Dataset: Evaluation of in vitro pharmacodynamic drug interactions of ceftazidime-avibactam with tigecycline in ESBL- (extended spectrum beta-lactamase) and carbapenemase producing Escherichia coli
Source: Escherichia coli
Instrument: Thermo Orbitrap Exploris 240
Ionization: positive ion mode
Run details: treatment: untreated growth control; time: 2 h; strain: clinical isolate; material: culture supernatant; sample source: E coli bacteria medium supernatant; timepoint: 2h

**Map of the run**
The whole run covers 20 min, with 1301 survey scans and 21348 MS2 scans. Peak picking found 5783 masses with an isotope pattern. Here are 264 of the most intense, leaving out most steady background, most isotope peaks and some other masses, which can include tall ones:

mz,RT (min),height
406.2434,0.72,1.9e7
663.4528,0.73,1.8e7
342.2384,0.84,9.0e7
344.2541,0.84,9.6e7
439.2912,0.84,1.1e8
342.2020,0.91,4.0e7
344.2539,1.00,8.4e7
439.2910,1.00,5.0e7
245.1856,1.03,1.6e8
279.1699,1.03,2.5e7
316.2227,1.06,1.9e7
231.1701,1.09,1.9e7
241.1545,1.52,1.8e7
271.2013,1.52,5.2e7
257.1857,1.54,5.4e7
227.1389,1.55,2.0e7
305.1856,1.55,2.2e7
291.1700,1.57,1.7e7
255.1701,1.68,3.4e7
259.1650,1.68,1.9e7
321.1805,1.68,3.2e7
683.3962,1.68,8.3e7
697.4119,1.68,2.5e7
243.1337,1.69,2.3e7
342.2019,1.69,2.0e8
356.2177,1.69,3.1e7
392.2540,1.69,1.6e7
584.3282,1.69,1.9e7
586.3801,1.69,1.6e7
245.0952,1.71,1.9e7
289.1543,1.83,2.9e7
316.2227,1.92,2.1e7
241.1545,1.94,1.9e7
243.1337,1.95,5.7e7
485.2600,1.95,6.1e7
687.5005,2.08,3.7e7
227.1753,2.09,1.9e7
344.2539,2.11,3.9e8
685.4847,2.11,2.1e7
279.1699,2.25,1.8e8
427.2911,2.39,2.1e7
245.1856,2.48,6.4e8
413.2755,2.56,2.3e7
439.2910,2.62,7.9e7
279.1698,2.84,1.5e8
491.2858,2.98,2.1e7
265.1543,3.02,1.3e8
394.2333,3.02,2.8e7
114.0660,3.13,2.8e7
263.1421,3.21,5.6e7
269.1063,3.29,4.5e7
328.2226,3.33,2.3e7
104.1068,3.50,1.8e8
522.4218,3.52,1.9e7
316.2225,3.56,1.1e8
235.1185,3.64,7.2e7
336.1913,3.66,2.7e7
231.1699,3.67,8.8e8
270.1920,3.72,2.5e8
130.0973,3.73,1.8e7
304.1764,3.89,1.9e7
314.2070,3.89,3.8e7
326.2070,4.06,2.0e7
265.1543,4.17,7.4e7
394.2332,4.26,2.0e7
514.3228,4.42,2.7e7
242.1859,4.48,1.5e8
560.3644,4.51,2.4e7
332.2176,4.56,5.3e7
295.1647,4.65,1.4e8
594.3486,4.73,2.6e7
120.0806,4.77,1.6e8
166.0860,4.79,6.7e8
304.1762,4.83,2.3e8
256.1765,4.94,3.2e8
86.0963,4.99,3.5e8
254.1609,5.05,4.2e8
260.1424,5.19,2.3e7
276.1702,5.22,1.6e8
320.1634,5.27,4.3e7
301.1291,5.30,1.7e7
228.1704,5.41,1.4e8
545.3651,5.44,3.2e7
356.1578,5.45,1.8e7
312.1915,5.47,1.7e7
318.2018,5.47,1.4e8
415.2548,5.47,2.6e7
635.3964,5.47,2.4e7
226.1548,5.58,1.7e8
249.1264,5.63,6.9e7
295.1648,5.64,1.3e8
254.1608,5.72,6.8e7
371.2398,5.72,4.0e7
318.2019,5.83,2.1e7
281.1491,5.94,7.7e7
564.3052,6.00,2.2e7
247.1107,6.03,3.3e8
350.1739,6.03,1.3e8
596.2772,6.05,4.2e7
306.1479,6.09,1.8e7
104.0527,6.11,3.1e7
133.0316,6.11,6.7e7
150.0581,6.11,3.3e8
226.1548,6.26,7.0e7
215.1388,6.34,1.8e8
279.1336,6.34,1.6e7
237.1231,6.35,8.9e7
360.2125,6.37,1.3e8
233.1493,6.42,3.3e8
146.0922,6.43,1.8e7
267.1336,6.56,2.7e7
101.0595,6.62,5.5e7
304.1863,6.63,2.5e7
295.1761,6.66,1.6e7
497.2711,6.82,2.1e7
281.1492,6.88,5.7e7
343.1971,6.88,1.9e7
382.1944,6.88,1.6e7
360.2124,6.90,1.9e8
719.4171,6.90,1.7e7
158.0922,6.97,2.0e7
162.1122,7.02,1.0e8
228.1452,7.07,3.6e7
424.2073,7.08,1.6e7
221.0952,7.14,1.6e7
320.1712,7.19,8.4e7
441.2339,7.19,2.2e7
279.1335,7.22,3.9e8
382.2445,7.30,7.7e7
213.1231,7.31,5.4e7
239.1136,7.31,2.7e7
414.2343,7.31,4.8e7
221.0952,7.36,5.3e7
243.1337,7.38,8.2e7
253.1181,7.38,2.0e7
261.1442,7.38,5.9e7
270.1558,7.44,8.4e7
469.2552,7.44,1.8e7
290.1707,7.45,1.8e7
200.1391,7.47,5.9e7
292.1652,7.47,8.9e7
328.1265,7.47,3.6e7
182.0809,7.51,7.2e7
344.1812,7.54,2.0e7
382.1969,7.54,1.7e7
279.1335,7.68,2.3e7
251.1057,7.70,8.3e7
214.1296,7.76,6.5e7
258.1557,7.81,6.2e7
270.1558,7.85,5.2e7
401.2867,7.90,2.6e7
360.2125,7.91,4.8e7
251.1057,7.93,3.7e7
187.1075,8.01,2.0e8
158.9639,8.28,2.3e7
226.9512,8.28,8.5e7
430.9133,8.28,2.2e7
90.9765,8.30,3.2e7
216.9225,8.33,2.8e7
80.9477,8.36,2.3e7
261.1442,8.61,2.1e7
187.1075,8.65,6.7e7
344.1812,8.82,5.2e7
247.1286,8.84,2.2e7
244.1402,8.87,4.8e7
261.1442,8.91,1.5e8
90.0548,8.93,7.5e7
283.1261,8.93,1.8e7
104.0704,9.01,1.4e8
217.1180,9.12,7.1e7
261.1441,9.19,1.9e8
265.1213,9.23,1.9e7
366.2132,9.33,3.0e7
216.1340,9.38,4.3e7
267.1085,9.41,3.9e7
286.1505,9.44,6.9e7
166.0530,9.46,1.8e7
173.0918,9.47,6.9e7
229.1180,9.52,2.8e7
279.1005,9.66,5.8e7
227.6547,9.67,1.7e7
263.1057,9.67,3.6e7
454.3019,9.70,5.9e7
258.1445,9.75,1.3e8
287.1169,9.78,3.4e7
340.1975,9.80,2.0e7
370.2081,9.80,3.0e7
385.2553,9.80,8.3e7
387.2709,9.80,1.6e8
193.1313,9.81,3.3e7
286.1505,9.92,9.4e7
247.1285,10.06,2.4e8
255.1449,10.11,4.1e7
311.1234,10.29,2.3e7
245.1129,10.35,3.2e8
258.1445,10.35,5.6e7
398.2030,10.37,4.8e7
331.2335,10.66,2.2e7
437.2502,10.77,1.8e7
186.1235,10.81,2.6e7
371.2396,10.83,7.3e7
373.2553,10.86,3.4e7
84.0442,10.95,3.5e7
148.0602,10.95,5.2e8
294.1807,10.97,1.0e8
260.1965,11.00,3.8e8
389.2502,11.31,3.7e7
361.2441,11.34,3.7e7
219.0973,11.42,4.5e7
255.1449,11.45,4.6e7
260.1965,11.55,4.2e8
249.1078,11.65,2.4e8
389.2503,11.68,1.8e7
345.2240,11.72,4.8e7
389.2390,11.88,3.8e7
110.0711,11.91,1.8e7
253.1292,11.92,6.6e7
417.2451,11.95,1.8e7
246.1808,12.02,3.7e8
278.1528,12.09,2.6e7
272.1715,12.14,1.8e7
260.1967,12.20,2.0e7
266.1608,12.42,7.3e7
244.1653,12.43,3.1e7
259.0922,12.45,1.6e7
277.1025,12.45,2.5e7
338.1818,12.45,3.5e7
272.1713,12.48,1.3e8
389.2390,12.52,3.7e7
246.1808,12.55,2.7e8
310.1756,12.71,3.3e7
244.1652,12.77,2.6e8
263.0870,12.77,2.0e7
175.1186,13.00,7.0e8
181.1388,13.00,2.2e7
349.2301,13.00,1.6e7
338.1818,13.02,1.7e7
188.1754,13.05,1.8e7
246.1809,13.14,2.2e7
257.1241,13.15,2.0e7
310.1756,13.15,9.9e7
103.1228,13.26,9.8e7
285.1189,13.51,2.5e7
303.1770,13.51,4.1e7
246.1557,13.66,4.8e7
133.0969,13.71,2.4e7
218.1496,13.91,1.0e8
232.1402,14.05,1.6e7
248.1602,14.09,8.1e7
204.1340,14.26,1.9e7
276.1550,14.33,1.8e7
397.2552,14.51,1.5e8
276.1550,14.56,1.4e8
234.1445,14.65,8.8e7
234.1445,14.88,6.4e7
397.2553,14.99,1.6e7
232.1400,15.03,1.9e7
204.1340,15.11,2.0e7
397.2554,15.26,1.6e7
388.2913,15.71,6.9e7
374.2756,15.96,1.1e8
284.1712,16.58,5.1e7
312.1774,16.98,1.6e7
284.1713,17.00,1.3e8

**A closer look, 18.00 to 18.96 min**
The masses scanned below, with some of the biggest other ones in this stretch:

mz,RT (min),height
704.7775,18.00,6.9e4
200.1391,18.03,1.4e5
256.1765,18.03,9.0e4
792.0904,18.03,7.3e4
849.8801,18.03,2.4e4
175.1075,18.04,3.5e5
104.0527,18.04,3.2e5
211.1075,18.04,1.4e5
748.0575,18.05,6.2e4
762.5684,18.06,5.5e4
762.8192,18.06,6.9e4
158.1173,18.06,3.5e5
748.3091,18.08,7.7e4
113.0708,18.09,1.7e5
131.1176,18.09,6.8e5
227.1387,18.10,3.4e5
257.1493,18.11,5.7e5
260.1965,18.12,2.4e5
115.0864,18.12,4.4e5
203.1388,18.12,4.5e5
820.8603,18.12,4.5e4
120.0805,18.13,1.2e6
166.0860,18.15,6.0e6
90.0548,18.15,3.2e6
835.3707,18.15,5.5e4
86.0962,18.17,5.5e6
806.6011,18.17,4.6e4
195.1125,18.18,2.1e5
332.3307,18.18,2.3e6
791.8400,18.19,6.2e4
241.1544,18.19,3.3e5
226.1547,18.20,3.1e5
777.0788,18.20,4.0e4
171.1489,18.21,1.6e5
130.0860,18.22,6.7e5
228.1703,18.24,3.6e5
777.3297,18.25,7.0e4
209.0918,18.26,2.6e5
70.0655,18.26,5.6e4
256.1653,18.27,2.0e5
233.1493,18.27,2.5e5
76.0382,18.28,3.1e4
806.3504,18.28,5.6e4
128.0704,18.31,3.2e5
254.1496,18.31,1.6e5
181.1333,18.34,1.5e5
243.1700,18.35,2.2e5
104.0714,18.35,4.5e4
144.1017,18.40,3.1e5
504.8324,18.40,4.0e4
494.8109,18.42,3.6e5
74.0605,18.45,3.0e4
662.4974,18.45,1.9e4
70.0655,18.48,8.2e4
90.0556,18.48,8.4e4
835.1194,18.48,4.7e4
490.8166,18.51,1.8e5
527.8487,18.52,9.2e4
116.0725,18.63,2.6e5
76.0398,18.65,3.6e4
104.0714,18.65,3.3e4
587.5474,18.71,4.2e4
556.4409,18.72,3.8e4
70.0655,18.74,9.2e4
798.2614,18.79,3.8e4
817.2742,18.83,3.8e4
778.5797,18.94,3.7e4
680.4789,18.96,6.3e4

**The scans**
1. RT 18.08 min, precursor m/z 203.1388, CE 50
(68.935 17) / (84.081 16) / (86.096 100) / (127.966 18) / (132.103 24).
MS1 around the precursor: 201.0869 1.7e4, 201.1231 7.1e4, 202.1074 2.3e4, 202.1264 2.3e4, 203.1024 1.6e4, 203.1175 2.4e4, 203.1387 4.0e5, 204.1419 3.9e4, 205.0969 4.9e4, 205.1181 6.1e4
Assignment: Ion C9H19N2O3+, likely [M+H]+ of C9H18N2O3; structure open. Estimated probability 0.78. Likely class: Carboxylic acids and derivatives.
Peak assignments: 86.096 = C5H12N+; 84.081 = C5H10N+
Possible structures for C9H18N2O3 [M+H]+ (probability): Ala-Ile, CCC(C)C(NC(=O)C(C)N)C(=O)O: 29%; Ala-Leu, CC(C)CC(NC(=O)C(C)N)C(=O)O: 11%; other: 60%

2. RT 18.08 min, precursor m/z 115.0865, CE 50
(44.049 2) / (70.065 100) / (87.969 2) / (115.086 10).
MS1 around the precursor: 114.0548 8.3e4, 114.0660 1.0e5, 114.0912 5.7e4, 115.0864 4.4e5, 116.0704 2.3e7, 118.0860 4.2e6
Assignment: Ion C5H11N2O+, likely [M+H]+ of C5H10N2O; structure open. Estimated probability 0.83. Likely class: Carboxylic acids and derivatives.
Peak assignments: 115.086 = precursor; 70.065 = C4H8N+ (CH3NO lost)
Possible structures for C5H10N2O [M+H]+ (probability): prolinamide, NC(=O)C1CCCN1: 32%; 3-aminopiperidin-2-one, NC1CCCNC1=O: 3%; other: 65%

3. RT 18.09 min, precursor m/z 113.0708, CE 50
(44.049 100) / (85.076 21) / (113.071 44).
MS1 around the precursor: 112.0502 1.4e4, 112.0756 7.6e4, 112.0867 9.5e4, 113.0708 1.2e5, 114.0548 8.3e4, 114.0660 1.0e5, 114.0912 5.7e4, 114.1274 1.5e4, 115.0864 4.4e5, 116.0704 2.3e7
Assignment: Tentative composition C5H9N2O+. Estimated probability 0.86.
Peak assignments: 113.071 = precursor; 85.076 = C4H9N2+ (CO lost); 44.049 = C2H6N+ (C3H3NO lost)

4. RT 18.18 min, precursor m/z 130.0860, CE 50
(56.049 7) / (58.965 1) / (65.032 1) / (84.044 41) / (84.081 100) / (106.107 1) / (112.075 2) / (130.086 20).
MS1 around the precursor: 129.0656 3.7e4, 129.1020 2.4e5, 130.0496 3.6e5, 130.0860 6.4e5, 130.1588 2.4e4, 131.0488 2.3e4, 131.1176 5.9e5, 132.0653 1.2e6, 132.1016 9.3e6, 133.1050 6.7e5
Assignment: Composition C6H12NO2+; not identified further. Estimated probability 1.00. Likely class: Carboxylic acids and derivatives.
Peak assignments: 130.086 = precursor; 84.081 = C5H10N+ (CH2O2 lost); 84.044 = C4H6NO+ (C2H6O lost); 56.049 = C3H6N+ (C3H6O2 lost)

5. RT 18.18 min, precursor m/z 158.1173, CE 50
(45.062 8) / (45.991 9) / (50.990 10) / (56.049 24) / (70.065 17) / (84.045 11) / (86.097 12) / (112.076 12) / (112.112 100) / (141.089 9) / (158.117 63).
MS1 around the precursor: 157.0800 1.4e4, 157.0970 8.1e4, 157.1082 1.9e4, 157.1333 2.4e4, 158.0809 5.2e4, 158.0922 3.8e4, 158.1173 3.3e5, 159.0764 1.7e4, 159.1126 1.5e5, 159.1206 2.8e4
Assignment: Composition C8H16NO2+; not identified further. Estimated probability 1.00. Likely class: Carboxylic acids and derivatives.
Peak assignments: 158.117 = precursor; 112.112 = C7H14N+ (CH2O2 lost); 112.076 = C6H10NO+ (C2H6O lost); 86.097 = C5H12N+ (C3H4O2 lost); 84.045 = C4H6NO+ (C4H10O lost); 70.065 = C4H8N+ (C4H8O2 lost); 56.049 = C3H6N+

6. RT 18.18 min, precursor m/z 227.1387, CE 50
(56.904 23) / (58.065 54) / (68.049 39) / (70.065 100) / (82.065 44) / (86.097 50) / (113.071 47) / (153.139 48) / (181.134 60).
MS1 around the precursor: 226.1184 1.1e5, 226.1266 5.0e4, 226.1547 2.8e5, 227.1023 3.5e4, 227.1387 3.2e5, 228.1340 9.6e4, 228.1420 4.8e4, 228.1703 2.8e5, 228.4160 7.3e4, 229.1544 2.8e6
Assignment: Ion C11H19N2O3+, likely [M+H]+ of C11H18N2O3; structure open. Estimated probability 0.96. Likely class: Carboxylic acids and derivatives.
Peak assignments: 181.134 = C10H17N2O+ (CH2O2 lost); 153.139 = C9H17N2+ (C2H2O3 lost); 113.071 = C5H9N2O+; 86.097 = C5H12N+; 82.065 = C5H8N+; 70.065 = C4H8N+; 68.049 = C4H6N+; 58.065 = C3H8N+
Possible structures for C11H18N2O3 [M+H]+ (probability): cyclo(L-Leu-L-4-Hyp), CC(C)CC1NC(=O)C2CC(O)CN2C1=O: 12%; CC(C)CC1NC(=O)C2C(O)CCN2C1=O: 10%; CCC(C)C1NC(=O)C2C(O)CCN2C1=O: 7%; CCC(C)C1NC(=O)C2CCC(O)N2C1=O: 4%; Staphyloamide A, CCC(C)C1NC(=O)C2(O)CCCN2C1=O: 4%; other: 63%

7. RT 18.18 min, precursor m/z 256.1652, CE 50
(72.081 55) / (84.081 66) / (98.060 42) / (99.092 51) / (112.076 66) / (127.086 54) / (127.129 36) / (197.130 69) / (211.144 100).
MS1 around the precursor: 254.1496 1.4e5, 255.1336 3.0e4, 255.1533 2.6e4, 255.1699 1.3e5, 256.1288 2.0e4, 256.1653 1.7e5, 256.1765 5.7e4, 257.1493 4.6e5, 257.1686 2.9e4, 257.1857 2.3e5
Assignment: Composition C12H22N3O3+; not identified further. Estimated probability 0.99. Likely class: Carboxylic acids and derivatives.
Peak assignments: 211.144 = C11H19N2O2+ (CH3NO lost); 127.086 = C6H11N2O+; 112.076 = C6H10NO+; 99.092 = C5H11N2+; 98.060 = C5H8NO+; 84.081 = C5H10N+; 72.081 = C4H10N+

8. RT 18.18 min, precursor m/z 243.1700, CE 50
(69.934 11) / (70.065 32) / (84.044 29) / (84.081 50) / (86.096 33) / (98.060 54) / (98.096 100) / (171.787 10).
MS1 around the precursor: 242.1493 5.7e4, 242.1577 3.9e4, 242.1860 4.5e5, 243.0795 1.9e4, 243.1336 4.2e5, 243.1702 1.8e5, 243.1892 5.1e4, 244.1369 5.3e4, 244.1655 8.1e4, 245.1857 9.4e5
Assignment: Composition C12H23N2O3+; not identified further. Estimated probability 0.96.
Peak assignments: 98.096 = C6H12N+; 98.060 = C5H8NO+; 86.096 = C5H12N+; 84.081 = C5H10N+; 84.044 = C4H6NO+; 70.065 = C4H8N+

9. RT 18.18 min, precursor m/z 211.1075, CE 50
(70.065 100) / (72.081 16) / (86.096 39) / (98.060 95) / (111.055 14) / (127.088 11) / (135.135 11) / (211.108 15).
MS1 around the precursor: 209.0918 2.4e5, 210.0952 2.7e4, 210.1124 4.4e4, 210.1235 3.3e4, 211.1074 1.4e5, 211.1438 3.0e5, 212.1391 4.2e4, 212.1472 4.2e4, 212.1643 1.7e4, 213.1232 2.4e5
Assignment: Composition C10H15N2O3+; not identified further. Estimated probability 0.99.
Peak assignments: 211.108 = precursor; 111.055 = C5H7N2O+; 98.060 = C5H8NO+; 86.096 = C5H12N+; 72.081 = C4H10N+; 70.065 = C4H8N+
Possible structures for C10H14N2O3 [M+H]+ (probability): Cyclic-Pro-hyp, O=C1C2CC(O)CN2C(=O)C2CCCN12: 10%; other: 90%

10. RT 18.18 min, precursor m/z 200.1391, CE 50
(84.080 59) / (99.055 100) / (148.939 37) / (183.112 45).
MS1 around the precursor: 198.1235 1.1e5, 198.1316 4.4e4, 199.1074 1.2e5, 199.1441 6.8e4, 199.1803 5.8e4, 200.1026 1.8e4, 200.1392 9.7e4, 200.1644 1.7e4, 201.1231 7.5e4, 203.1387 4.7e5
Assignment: Composition C9H18N3O2+; not identified further. Estimated probability 1.00.
Peak assignments: 183.112 = C9H15N2O2+ (NH3 lost); 99.055 = C4H7N2O+; 84.080 = C5H10N+
Possible structures for C9H17N3O2 [M+H]+ (probability): 3-(4-aminobutyl)-6-methylpiperazine-2,5-dione, CC1NC(=O)C(CCCCN)NC1=O: 15%; other: 85%

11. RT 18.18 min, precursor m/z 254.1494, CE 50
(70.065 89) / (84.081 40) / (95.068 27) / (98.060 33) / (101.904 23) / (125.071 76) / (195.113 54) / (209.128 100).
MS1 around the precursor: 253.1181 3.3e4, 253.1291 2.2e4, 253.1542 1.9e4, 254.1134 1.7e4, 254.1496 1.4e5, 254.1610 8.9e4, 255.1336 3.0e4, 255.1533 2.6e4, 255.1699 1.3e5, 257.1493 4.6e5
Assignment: Composition C12H20N3O3+; not identified further. Estimated probability 0.92. Likely class: Carboxylic acids and derivatives.
Peak assignments: 209.128 = C11H17N2O2+ (CH3NO lost); 195.113 = C10H15N2O2+ (C2H5NO lost); 125.071 = C6H9N2O+; 98.060 = C5H8NO+; 84.081 = C5H10N+; 70.065 = C4H8N+

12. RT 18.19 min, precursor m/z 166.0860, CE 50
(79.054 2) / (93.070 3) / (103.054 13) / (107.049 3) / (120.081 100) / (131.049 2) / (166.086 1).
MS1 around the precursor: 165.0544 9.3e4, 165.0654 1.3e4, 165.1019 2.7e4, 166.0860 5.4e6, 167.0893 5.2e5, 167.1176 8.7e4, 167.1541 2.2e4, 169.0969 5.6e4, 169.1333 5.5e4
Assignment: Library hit: Phenylalanine; C9H11NO2; [M+H]+; NC(Cc1ccccc1)C(=O)O. Belongs to Carboxylic acids and derivatives.
Peak assignments: 166.086 = precursor; 131.049 = C9H7O+ (H2O + NH3 lost); 120.081 = C8H10N+ (CH2O2 lost); 107.049 = C7H7O+ (C2H5NO lost); 103.054 = C8H7+ (CH5NO2 lost); 93.070 = C7H9+ (C2H3NO2 lost); 79.054 = C6H7+ (C3H5NO2 lost)

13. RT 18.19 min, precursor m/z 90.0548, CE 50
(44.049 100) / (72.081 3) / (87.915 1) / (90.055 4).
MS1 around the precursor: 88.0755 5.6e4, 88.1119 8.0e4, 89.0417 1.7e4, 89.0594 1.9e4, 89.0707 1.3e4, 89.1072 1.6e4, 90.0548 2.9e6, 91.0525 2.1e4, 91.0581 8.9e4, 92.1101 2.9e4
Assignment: Composition C3H8NO2+; not identified further. Estimated probability 1.00.
Peak assignments: 90.055 = precursor; 44.049 = C2H6N+ (CH2O2 lost)
Possible structures for C3H7NO2 [M+H]+ (probability): Alanine, CC(N)C(=O)O: 5%; beta-Alanine, NCCC(=O)O: 4%; Sarcosine, CNCC(=O)O: 4%; other: 87%

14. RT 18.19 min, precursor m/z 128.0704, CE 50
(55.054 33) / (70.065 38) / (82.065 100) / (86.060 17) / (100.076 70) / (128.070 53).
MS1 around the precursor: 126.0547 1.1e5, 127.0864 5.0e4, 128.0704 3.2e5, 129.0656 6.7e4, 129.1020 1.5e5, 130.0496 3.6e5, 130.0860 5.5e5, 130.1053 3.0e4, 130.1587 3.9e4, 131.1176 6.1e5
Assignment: Ion C6H10NO2+, likely [M+H]+ of C6H9NO2; structure open. Estimated probability 0.83.
Peak assignments: 128.070 = precursor; 100.076 = C5H10NO+ (CO lost); 86.060 = C4H8NO+ (C2H2O lost); 82.065 = C5H8N+ (CH2O2 lost); 70.065 = C4H8N+ (C2H2O2 lost); 55.054 = C4H7+ (C2H3NO2 lost)

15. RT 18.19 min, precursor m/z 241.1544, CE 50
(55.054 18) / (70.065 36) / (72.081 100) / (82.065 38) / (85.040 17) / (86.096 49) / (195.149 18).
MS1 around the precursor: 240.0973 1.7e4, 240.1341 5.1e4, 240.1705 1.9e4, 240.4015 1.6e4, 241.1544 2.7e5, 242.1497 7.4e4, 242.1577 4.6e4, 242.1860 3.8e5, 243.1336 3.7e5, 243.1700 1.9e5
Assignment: Composition C12H21N2O3+; not identified further. Estimated probability 1.00. Likely class: Carboxylic acids and derivatives.
Peak assignments: 195.149 = C11H19N2O+ (CH2O2 lost); 86.096 = C5H12N+; 85.040 = C3H5N2O+; 82.065 = C5H8N+; 72.081 = C4H10N+; 70.065 = C4H8N+; 55.054 = C4H7+

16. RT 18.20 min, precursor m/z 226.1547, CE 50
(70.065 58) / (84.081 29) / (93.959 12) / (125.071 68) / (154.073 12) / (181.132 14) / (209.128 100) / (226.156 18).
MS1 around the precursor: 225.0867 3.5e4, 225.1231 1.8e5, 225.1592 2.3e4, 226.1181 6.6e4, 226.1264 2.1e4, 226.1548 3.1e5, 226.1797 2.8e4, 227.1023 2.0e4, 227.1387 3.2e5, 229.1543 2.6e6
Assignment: Ion C11H20N3O2+, likely [M+H]+ of C11H19N3O2; structure open. Estimated probability 0.83. Likely class: Carboxylic acids and derivatives.
Peak assignments: 226.156 = precursor; 209.128 = C11H17N2O2+ (NH3 lost); 181.132 = C10H17N2O+ (CH3NO lost); 154.073 = C7H10N2O2+•; 125.071 = C6H9N2O+; 84.081 = C5H10N+; 70.065 = C4H8N+

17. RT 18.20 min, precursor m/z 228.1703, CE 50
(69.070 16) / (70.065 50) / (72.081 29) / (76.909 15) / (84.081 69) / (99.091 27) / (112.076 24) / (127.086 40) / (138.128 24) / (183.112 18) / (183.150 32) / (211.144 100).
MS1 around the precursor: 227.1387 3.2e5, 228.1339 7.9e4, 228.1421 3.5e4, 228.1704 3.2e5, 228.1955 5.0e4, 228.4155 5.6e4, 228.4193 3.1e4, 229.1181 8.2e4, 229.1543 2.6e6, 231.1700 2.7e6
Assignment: Composition C11H22N3O2+; not identified further. Estimated probability 0.97.
Peak assignments: 211.144 = C11H19N2O2+ (NH3 lost); 183.112 = C9H15N2O2+ (C2H7N lost); 138.128 = C9H16N+ (C2H6N2O2 lost); 127.086 = C6H11N2O+; 112.076 = C6H10NO+; 99.091 = C5H11N2+; 84.081 = C5H10N+; 72.081 = C4H10N+; 70.065 = C4H8N+; 69.070 = C5H9+

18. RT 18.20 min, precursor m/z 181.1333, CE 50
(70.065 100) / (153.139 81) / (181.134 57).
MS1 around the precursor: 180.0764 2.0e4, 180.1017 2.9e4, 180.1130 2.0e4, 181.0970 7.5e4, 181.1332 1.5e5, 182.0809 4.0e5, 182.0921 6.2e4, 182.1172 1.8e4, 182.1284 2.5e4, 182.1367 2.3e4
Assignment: Composition C10H17N2O+; not identified further. Estimated probability 1.00.
Peak assignments: 181.134 = precursor; 153.139 = C9H17N2+ (CO lost); 70.065 = C4H8N+

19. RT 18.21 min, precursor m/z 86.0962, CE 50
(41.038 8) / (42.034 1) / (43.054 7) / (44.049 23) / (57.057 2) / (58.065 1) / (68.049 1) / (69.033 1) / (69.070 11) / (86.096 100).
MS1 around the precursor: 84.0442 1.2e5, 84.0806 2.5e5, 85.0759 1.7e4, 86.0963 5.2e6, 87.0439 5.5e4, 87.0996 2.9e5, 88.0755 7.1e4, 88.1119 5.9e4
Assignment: Composition C5H12N+; not identified further. Possibly formed in the source. Estimated probability 1.00.
Peak assignments: 86.096 = precursor; 69.070 = C5H9+ (NH3 lost); 44.049 = C2H6N+ (C3H6 lost); 43.054 = C3H7+ (C2H5N lost); 42.034 = C2H4N+ (C3H8 lost); 41.038 = C3H5+ (C2H7N lost)

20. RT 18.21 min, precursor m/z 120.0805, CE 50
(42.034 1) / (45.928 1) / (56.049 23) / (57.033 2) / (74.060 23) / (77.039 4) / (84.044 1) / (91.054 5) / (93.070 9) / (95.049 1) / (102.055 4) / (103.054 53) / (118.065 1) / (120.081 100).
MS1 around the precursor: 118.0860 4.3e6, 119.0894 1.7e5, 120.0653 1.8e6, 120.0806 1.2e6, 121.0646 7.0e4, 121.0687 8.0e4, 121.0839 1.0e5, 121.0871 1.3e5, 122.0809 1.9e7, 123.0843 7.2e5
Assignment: Composition C8H10N+; not identified further. Possibly formed in the source. Estimated probability 1.00.
Peak assignments: 120.081 = precursor; 103.054 = C8H7+ (NH3 lost); 93.070 = C7H9+ (HCN lost); 91.054 = C7H7+ (CH3N lost); 77.039 = C6H5+ (C2H5N lost); 56.049 = C3H6N+ (C5H4 lost)

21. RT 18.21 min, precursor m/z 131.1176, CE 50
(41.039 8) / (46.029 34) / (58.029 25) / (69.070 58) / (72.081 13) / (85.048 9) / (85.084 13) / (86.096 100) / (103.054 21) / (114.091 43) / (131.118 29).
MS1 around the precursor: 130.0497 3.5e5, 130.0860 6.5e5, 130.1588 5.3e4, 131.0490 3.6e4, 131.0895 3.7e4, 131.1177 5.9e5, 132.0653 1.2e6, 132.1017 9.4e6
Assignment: Ion C6H15N2O+, likely [M+H]+ of C6H14N2O; structure open. Estimated probability 0.97. Likely class: Carboxylic acids and derivatives.
Peak assignments: 131.118 = precursor; 114.091 = C6H12NO+ (NH3 lost); 86.096 = C5H12N+ (CH3NO lost); 72.081 = C4H10N+ (C2H5NO lost); 69.070 = C5H9+ (CH6N2O lost); 58.029 = C2H4NO+ (C4H11N lost); 46.029 = CH4NO+ (C5H11N lost); 41.039 = C3H5+ (C3H10N2O lost)
Possible structures for C6H14N2O [M+H]+ (probability): N-(5-aminopentyl)formamide, NCCCCCNC=O: 45%; other: 55%

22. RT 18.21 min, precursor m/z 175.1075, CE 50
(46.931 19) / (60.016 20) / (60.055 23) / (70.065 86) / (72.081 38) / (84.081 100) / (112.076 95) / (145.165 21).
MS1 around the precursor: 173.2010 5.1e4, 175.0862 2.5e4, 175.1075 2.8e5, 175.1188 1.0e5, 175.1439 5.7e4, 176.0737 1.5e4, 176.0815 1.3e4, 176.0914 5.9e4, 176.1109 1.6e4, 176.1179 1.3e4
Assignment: Composition C7H15N2O3+; not identified further. Estimated probability 0.99. Likely class: Carboxylic acids and derivatives.
Peak assignments: 112.076 = C6H10NO+ (CH5NO2 lost); 84.081 = C5H10N+ (C2H5NO3 lost); 72.081 = C4H10N+; 70.065 = C4H8N+
Possible structures for C7H14N2O3 [M+H]+ (probability): N-epsilon-Formyl-L-lysine, NC(CCCCNC=O)C(=O)O: 20%; other: 80%

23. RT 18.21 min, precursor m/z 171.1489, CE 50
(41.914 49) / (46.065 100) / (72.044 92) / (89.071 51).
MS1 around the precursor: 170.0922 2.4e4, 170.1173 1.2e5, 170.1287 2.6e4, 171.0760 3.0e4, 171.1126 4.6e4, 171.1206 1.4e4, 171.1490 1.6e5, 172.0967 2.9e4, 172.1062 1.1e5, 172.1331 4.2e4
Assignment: Ion C9H19N2O+, likely [M+H]+ of C9H18N2O; structure open. Estimated probability 0.91. Likely class: Organic carbonic acids and derivatives.
Peak assignments: 89.071 = C3H9N2O+ (C6H10 lost); 72.044 = C3H6NO+ (C6H13N lost); 46.065 = C2H8N+
Possible structures for C9H18N2O [M+H]+ (probability): 3-Cyclohexyl-1,1-dimethylurea, CN(C)C(=O)NC1CCCCC1: 15%; other: 85%

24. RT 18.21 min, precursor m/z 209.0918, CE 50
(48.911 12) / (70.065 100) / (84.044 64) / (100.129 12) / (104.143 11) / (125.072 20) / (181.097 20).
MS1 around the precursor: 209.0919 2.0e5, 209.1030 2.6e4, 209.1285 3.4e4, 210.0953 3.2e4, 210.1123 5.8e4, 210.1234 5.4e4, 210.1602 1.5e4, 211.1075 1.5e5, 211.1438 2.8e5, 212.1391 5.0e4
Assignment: Composition C10H13N2O3+; not identified further. Estimated probability 1.00. Likely class: Carboxylic acids and derivatives.
Peak assignments: 181.097 = C9H13N2O2+ (CO lost); 125.072 = C6H9N2O+ (C4H4O2 lost); 84.044 = C4H6NO+; 70.065 = C4H8N+
Possible structures (probability): 1,7-diazatricyclo[7.3.0.03,7]dodecane-2,6,8-trione, O=C1C2CCC(=O)N2C(=O)C2CCCN12 as [M+H]+: 21%; Cyclo(Pro-Glu), O=C(O)CCC1NC(=O)C2CCCN2C1=O as [M+H-H2O]+: 10%; PyroGlu-Pro, O=C1CCC(C(=O)N2CCCC2C(=O)O)N1 as [M+H-H2O]+: 6%; other: 63%

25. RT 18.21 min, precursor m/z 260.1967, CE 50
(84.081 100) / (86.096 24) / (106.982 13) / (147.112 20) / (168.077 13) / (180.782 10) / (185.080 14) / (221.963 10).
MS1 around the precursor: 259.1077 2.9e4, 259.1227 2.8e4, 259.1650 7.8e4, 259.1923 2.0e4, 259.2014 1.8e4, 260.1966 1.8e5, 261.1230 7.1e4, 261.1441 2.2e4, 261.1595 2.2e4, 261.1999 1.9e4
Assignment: Ion C12H26N3O3+, likely [M+H]+ of C12H25N3O3; structure open. Estimated probability 0.94. Likely class: Carboxylic acids and derivatives.
Peak assignments: 147.112 = C6H15N2O2+; 86.096 = C5H12N+; 84.081 = C5H10N+

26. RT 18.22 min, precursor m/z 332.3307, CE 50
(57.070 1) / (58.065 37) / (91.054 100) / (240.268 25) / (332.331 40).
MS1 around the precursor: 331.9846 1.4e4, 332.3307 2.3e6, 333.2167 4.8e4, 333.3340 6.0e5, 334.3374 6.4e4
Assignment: [M]+ of C23H42N: Benzyl-dimethyl-tetradecylammonium, CCCCCCCCCCCCCC[N+](C)(C)Cc1ccccc1, or an isomer much like it. Estimated probability 0.97. Likely class: Benzene and substituted derivatives.
Peak assignments: 332.331 = precursor; 240.268 = C16H34N+ (C7H8 lost); 91.054 = C7H7+; 58.065 = C3H8N+

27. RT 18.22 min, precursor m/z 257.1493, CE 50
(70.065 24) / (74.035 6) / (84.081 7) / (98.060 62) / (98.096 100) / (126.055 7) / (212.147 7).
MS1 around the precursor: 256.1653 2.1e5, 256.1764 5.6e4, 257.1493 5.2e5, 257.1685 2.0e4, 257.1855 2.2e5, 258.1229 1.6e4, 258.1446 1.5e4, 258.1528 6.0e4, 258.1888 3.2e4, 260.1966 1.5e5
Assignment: Ion C12H21N2O4+, likely [M+H]+ of C12H20N2O4; structure open. Estimated probability 0.76. Likely class: Carboxylic acids and derivatives.
Peak assignments: 126.055 = C6H8NO2+; 98.096 = C6H12N+; 98.060 = C5H8NO+; 84.081 = C5H10N+; 70.065 = C4H8N+
Possible structures for C12H20N2O4 [M+H]+ (probability): CCC(C)C(NC(=O)CN1CCCC1=O)C(=O)O: 10%; CC(C)CC(NC(=O)C1CCCN1C=O)C(=O)O (in silico): 6%; CCC(C)C(NC(=O)C1CCCN1C=O)C(=O)O (in silico): 5%; CC(C)CC(NC(=O)CN1CCCC1=O)C(=O)O: 3%; other: 76%

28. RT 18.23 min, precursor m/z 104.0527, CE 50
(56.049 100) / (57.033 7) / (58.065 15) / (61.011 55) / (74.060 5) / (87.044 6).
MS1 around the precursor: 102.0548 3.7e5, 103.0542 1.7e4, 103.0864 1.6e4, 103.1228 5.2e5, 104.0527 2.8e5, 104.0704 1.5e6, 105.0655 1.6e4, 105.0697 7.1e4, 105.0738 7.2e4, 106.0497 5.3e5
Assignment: Ion C4H10NS+, likely [M+H]+ of C4H9NS; structure open. Estimated probability 0.93.
Peak assignments: 61.011 = C2H5S+ (C2H5N lost); 58.065 = C3H8N+ (CH2S lost); 56.049 = C3H6N+ (CH4S lost)
Possible structures for C4H9NS [M+H]+ (probability): CSCCC=N (in silico): 17%; 1-(methylsulfanylmethyl)aziridine, CSCN1CC1: 10%; N-(methylsulfanylmethyl)ethenamine, C=CNCSC: 5%; other: 68%

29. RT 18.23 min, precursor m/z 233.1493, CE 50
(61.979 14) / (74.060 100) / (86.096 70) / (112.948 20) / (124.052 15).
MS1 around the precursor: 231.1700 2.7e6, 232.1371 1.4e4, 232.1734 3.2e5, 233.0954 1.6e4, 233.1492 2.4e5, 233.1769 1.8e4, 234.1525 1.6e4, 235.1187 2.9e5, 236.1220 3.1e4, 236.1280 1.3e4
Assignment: Ion C10H21N2O4+, likely [M+H]+ of C10H20N2O4; structure open. Estimated probability 1.00. Likely class: Carboxylic acids and derivatives.
Peak assignments: 124.052 = C7H8O2+•; 86.096 = C5H12N+; 74.060 = C3H8NO+

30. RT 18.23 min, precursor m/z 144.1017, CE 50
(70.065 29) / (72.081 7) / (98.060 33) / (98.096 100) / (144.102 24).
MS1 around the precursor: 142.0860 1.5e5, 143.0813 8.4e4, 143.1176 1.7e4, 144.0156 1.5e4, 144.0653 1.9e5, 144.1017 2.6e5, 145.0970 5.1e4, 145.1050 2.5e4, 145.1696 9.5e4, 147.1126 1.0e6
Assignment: Composition C7H14NO2+; not identified further. Estimated probability 1.00.
Peak assignments: 144.102 = precursor; 98.096 = C6H12N+ (CH2O2 lost); 98.060 = C5H8NO+ (C2H6O lost); 72.081 = C4H10N+ (C3H4O2 lost); 70.065 = C4H8N+ (C3H6O2 lost)

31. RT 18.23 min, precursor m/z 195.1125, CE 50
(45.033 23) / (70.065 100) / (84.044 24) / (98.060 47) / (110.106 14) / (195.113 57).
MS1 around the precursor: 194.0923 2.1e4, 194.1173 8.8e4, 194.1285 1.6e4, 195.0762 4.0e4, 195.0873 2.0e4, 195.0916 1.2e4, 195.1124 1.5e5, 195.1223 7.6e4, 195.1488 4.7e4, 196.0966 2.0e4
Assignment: Ion C10H15N2O2+, likely [M+H]+ of C10H14N2O2; structure open. Estimated probability 0.91.
Peak assignments: 195.113 = precursor; 98.060 = C5H8NO+ (C5H7NO lost); 84.044 = C4H6NO+; 70.065 = C4H8N+; 45.033 = C2H5O+
Possible structures for C10H14N2O2 [M+H]+ (probability): O=C1C2CCCN2C(=O)C2CCCN12: 22%; other: 78%

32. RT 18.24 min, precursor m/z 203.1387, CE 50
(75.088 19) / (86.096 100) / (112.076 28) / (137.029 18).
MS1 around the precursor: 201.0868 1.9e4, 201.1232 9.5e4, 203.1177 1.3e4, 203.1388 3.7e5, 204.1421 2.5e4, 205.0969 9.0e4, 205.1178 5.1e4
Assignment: Composition C9H19N2O3+; not identified further. Estimated probability 0.95. Likely class: Carboxylic acids and derivatives.
Peak assignments: 112.076 = C6H10NO+ (C3H9NO2 lost); 86.096 = C5H12N+
Possible structures for C9H18N2O3 [M+H]+ (probability): Leu-ala, CC(C)CC(N)C(=O)NC(C)C(=O)O: 11%; Ala-Ile, CCC(C)C(NC(=O)C(C)N)C(=O)O: 3%; Ala-Leu, CC(C)CC(NC(=O)C(C)N)C(=O)O: 3%; other: 83%

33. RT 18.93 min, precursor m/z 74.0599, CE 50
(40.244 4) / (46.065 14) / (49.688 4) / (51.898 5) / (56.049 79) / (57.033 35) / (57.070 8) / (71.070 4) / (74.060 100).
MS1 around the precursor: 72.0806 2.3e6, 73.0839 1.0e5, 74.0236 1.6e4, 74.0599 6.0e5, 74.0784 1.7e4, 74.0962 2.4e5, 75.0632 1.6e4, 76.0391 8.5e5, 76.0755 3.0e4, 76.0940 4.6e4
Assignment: Ion C3H8NO+, likely [M+H]+ of C3H7NO; structure open. Estimated probability 0.88.
Peak assignments: 74.060 = precursor; 57.033 = C3H5O+ (NH3 lost); 56.049 = C3H6N+ (H2O lost); 46.065 = C2H8N+ (CO lost)
Possible structures for C3H7NO [M+H]+ (probability): Aminoacetone, CC(=O)CN: 39%; Propanamide, CCC(N)=O: 9%; 2-aminoprop-2-en-1-ol, C=C(N)CO: 3%; other: 49%

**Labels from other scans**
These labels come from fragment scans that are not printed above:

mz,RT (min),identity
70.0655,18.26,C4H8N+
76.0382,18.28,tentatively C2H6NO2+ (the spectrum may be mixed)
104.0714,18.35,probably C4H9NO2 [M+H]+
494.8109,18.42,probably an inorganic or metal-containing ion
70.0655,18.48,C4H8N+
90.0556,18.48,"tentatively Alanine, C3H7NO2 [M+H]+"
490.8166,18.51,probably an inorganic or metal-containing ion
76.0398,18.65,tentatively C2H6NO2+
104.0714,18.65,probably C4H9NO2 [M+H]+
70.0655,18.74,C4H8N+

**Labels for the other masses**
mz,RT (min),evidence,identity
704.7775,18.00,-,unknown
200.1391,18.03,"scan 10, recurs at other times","C9H18N3O2+ (perhaps background, or a peak's tail)"
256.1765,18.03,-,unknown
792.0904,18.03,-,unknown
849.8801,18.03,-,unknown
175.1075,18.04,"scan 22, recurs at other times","C7H15N2O3+ (perhaps background, or a peak's tail)"
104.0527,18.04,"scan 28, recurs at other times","probably C4H9NS [M+H]+ (perhaps background, or a peak's tail)"
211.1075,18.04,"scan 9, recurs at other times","C10H15N2O3+ (perhaps background, or a peak's tail)"
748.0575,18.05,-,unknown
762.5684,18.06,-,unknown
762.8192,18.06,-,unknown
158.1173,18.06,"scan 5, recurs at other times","C8H16NO2+ (perhaps background, or a peak's tail)"
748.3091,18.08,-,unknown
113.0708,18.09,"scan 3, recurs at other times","tentatively C5H9N2O+ (perhaps background, or a peak's tail)"
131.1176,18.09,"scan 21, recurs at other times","probably C6H14N2O [M+H]+ (perhaps background, or a peak's tail)"
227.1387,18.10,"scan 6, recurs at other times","probably C11H18N2O3 [M+H]+ (perhaps background, or a peak's tail)"
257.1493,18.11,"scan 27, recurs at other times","probably C12H20N2O4 [M+H]+ (perhaps background, or a peak's tail)"
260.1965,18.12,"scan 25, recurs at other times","probably C12H25N3O3 [M+H]+ (perhaps background, or a peak's tail)"
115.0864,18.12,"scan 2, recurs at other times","probably C5H10N2O [M+H]+ (perhaps background, or a peak's tail)"
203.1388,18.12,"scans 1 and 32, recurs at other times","probably C9H18N2O3 [M+H]+ (perhaps background, or a peak's tail)"
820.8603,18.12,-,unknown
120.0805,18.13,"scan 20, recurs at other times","C8H10N+ (perhaps background, or a peak's tail)"
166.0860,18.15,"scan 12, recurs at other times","putatively Phenylalanine, C9H11NO2 [M+H]+ (perhaps background, or a peak's tail)"
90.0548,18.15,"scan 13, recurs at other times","C3H8NO2+ (perhaps background, or a peak's tail)"
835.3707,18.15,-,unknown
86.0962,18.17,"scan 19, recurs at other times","C5H12N+ (perhaps background, or a peak's tail)"
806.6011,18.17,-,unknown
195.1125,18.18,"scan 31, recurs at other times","probably C10H14N2O2 [M+H]+ (perhaps background, or a peak's tail)"
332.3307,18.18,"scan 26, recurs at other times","Benzyl-dimethyl-tetradecylammonium or an isomer, C23H42N [M]+, usually a lab contaminant (perhaps background, or a peak's tail)"
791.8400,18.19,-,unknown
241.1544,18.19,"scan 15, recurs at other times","C12H21N2O3+ (perhaps background, or a peak's tail)"
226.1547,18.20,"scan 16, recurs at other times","probably C11H19N3O2 [M+H]+ (perhaps background, or a peak's tail)"
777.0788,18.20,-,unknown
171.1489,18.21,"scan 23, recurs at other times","probably C9H18N2O [M+H]+ (perhaps background, or a peak's tail)"
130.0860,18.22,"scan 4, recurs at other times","C6H12NO2+ (perhaps background, or a peak's tail)"
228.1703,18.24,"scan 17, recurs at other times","C11H22N3O2+ (perhaps background, or a peak's tail)"
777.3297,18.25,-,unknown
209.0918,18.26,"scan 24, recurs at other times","C10H13N2O3+ (perhaps background, or a peak's tail)"
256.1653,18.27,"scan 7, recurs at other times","C12H22N3O3+ (perhaps background, or a peak's tail)"
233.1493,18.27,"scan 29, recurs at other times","probably C10H20N2O4 [M+H]+ (perhaps background, or a peak's tail)"
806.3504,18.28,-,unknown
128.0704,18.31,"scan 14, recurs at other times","probably C6H9NO2 [M+H]+ (perhaps background, or a peak's tail)"
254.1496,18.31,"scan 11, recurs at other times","C12H20N3O3+ (perhaps background, or a peak's tail)"
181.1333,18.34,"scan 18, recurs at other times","C10H17N2O+ (perhaps background, or a peak's tail)"
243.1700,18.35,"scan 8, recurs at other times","C12H23N2O3+ (perhaps background, or a peak's tail)"
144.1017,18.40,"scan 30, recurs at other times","C7H14NO2+ (perhaps background, or a peak's tail)"
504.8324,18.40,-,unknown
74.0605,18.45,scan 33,probably C3H7NO [M+H]+
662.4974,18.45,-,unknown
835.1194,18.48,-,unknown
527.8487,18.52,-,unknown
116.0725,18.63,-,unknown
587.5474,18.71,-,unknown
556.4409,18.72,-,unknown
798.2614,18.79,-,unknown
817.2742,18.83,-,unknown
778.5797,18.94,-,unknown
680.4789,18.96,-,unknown